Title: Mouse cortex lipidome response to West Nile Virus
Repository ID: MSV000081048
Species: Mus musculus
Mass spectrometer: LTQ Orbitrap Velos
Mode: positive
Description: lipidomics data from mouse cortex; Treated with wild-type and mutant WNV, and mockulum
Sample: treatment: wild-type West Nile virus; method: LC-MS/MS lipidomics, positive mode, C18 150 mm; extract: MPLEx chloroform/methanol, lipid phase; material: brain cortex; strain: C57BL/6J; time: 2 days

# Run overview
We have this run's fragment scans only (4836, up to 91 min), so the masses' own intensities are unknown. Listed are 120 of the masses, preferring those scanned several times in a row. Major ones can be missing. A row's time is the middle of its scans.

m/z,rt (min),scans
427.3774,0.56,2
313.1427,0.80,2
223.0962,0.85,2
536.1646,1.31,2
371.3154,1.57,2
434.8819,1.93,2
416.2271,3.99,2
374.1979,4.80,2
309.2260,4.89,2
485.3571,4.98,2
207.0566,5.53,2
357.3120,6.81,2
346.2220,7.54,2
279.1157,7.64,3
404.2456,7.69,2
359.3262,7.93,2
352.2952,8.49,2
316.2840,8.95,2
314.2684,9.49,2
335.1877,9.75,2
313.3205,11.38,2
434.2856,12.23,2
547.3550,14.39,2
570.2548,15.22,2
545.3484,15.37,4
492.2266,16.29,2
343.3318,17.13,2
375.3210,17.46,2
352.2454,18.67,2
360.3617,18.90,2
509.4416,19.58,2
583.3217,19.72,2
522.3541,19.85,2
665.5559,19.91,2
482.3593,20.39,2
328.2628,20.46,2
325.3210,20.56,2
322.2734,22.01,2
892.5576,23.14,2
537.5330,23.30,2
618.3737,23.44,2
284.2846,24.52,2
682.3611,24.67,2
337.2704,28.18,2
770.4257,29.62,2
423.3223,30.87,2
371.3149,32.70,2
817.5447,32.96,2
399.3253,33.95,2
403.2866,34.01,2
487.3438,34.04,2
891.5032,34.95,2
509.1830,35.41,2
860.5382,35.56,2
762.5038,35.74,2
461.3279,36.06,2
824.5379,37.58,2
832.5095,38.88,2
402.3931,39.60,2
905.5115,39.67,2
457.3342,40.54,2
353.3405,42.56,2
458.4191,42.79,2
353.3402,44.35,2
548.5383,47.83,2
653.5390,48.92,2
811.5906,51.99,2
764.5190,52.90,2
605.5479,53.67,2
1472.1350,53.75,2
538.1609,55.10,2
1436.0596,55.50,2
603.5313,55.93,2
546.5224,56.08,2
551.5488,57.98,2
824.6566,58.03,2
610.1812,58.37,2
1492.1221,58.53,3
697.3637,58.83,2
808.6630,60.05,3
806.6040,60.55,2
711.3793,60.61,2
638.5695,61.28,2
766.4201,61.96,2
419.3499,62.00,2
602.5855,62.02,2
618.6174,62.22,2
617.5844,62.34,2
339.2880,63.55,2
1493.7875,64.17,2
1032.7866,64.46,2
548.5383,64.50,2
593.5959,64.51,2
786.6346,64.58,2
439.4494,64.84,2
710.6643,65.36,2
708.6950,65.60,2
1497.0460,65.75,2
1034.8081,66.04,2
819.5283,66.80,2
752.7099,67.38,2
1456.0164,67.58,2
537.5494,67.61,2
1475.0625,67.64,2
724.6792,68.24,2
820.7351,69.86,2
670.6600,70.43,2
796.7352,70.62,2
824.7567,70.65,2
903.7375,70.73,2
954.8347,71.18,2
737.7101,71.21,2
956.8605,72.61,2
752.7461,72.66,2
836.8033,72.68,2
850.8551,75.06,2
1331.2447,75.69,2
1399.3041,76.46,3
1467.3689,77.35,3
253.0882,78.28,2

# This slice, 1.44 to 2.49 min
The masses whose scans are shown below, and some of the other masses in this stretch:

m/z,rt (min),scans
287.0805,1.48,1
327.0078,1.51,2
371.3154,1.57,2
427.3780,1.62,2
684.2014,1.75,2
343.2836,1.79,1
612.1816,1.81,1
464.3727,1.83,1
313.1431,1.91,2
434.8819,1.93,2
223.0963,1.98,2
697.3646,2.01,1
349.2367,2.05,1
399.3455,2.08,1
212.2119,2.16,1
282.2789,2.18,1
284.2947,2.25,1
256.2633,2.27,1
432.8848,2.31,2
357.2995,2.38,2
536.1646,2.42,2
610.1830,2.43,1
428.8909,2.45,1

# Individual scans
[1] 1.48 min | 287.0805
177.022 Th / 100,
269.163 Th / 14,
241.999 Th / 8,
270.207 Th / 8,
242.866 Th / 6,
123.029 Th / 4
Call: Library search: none. Formula candidates: C9H21O6P2+, score 0.30.

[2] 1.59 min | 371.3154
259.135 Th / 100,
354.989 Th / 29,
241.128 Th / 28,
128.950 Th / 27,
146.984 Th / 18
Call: Ion formula probably C22H43O4+. This scan alone may not settle the call. Some main peaks are unassigned, so the spectrum may be mixed.

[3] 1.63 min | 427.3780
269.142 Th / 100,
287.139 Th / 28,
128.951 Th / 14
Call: Ion formula probably C26H51O4+. This scan alone may not settle the call. Some main peaks are unassigned, so the spectrum may be mixed.

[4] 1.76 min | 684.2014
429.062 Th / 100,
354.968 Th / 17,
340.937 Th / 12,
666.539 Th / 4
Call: Likely siloxane background ion. This scan alone may not settle the call. Estimated probability 0.93.

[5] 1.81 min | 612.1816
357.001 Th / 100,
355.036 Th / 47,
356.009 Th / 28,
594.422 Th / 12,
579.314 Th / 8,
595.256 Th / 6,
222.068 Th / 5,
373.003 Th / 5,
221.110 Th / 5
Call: Likely siloxane background ion. This scan alone may not settle the call. Estimated probability 0.93.

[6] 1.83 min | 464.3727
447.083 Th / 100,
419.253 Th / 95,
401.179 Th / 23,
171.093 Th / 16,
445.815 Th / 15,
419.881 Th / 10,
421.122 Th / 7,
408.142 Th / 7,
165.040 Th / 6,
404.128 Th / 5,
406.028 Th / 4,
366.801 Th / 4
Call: Ion formula probably C28H50NO4+. This scan alone may not settle the call. Some main peaks are unassigned, so the spectrum may be mixed.

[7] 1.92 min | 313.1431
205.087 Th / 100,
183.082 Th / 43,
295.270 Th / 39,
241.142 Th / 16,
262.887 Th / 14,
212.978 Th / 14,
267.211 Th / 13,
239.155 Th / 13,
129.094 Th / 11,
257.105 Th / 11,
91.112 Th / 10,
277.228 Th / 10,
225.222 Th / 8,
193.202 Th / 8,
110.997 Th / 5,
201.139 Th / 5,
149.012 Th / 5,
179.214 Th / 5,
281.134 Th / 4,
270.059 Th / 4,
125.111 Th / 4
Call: Ion formula probably C19H21O4+.

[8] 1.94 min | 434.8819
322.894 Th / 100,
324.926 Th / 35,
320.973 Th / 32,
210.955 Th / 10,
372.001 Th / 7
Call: Likely inorganic or metal-containing ion. Estimated probability 0.65.

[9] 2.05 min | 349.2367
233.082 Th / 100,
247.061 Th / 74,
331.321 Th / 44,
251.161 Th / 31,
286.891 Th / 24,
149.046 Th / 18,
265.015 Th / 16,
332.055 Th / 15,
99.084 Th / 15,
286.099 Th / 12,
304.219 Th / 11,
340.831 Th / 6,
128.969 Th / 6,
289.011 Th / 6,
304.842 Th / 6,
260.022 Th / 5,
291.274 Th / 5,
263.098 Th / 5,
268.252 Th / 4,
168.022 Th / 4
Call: Ion formula probably C21H33O4+. This scan alone may not settle the call. Some main peaks are unassigned, so the spectrum may be mixed.

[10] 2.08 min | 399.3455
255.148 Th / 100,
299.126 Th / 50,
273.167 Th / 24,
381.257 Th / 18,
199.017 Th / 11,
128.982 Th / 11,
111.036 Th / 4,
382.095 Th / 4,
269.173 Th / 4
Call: Ion formula C24H47O4+; adduct and structure open. This scan alone may not settle the call. Some main peaks are unassigned, so the spectrum may be mixed.

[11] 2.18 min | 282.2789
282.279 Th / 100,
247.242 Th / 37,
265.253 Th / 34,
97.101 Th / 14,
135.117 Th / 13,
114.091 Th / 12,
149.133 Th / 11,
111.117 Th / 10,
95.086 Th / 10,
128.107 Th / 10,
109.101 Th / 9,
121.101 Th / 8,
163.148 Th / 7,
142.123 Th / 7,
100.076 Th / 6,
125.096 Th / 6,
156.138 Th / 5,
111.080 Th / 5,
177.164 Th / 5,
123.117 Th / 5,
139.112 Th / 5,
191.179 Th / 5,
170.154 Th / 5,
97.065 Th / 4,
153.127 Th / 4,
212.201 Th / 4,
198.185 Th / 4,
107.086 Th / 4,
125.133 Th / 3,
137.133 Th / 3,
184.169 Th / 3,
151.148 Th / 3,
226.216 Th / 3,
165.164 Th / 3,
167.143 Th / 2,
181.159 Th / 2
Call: A weak lead: FA 18:1 amide, C18H35NO, [M+H]+. Estimated probability 0.53.
Assigned peaks: 95.086 = C7H11+ | 97.065 = C6H9O+ | 97.101 = C7H13+ | 100.076 = C5H10NO+ | 107.086 = C8H11+ | 109.101 = C8H13+ | 111.080 = C7H11O+ | 111.117 = C8H15+ | 114.091 = C6H12NO+ | 121.101 = C9H13+ | 123.117 = C9H15+ | 125.096 = C8H13O+ | 125.133 = C9H17+ | 128.107 = C7H14NO+ | 135.117 = C10H15+ | 137.133 = C10H17+ | 139.112 = C9H15O+ | 142.123 = C8H16NO+ | 149.133 = C11H17+ | 151.148 = C11H19+ | 153.127 = C10H17O+ | 156.138 = C9H18NO+ | 165.164 = C12H21+ | 167.143 = C11H19O+ | 170.154 = C10H20NO+ | 181.159 = C12H21O+ | 184.169 = C11H22NO+ loss of C7H14 | 198.185 = C12H24NO+ loss of C6H12 | 212.201 = C13H26NO+ loss of C5H10 | 226.216 = C14H28NO+ loss of C4H8 | 247.242 = C18H31+ loss of H2O + NH3 | 265.253 = C18H33O+ loss of NH3 | 282.279 = C18H36NO+ precursor

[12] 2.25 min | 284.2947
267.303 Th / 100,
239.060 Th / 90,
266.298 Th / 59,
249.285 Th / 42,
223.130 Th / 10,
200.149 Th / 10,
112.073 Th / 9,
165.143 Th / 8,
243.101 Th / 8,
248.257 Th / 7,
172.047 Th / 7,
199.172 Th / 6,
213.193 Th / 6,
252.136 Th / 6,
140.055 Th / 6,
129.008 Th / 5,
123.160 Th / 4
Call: Ion formula probably C18H38NO+. This scan alone may not settle the call.

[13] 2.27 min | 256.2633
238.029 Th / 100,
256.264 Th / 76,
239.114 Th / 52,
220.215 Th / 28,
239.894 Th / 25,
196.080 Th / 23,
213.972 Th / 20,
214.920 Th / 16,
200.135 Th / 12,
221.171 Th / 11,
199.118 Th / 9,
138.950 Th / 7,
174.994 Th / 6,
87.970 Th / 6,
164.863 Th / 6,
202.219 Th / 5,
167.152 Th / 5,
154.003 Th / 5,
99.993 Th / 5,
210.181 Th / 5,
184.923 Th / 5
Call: Ion formula probably C16H34NO+. This scan alone may not settle the call. Some main peaks are unassigned, so the spectrum may be mixed.

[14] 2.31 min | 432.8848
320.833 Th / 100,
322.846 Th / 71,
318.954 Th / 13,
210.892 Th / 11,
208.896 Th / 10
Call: Likely inorganic or metal-containing ion. Estimated probability 0.80.

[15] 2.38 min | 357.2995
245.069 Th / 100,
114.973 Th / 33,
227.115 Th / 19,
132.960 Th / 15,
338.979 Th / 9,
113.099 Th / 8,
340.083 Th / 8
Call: Ion formula probably C21H41O4+. This scan alone may not settle the call. Some main peaks are unassigned, so the spectrum may be mixed.

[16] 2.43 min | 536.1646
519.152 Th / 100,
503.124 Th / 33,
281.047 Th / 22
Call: Likely siloxane background ion. This scan alone may not settle the call. Estimated probability 0.93.

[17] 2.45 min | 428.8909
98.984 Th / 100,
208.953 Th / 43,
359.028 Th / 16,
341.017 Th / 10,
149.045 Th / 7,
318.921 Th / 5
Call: [M+H]+ of C9H15Cl6O4P; probably Tris(1,3-dichloro-2-propyl) phosphate, O=P(OC(CCl)CCl)(OC(CCl)CCl)OC(CCl)CCl or a near isomer. Estimated probability 0.77.
Candidates for C9H15Cl6O4P [M+H]+, with the chance of each: Tris(1,3-dichloro-2-propyl) phosphate, O=P(OC(CCl)CCl)(OC(CCl)CCl)OC(CCl)CCl, p=40% | other, p=60%
Assigned peaks: 208.953 = C3H8Cl2O4P+

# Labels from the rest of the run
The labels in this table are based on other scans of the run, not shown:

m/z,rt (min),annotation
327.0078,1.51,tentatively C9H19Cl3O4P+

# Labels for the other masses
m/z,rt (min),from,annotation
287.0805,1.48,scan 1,unassigned
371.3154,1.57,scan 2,tentatively C22H43O4+ (the spectrum may be mixed)
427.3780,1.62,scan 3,tentatively C26H51O4+ (the spectrum may be mixed)
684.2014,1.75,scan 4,probably a siloxane background ion
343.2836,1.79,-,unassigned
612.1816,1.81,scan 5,probably a siloxane background ion
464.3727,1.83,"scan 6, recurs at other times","tentatively C28H50NO4+ (the spectrum may be mixed) (perhaps background, or a peak's tail)"
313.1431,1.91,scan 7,tentatively C19H21O4+
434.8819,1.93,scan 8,probably an inorganic or metal-containing ion
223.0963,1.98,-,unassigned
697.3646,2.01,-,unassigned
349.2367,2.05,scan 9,tentatively C21H33O4+ (the spectrum may be mixed)
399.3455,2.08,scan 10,probably C24H47O4+ (the spectrum may be mixed)
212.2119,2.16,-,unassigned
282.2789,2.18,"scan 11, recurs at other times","tentatively FA 18:1 amide, C18H35NO [M+H]+, usually a lab contaminant (perhaps background, or a peak's tail)"
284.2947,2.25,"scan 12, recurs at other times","tentatively C18H38NO+ (perhaps background, or a peak's tail)"
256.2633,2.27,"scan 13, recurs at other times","tentatively C16H34NO+ (the spectrum may be mixed) (perhaps background, or a peak's tail)"
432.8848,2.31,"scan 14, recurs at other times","probably an inorganic or metal-containing ion (perhaps background, or a peak's tail)"
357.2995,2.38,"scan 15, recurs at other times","tentatively C21H41O4+ (the spectrum may be mixed) (perhaps background, or a peak's tail)"
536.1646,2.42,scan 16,probably a siloxane background ion
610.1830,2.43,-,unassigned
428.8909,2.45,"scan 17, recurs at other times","likely Tris(1,3-dichloro-2-propyl) phosphate or an isomer, C9H15Cl6O4P [M+H]+, usually a lab contaminant (perhaps background, or a peak's tail)"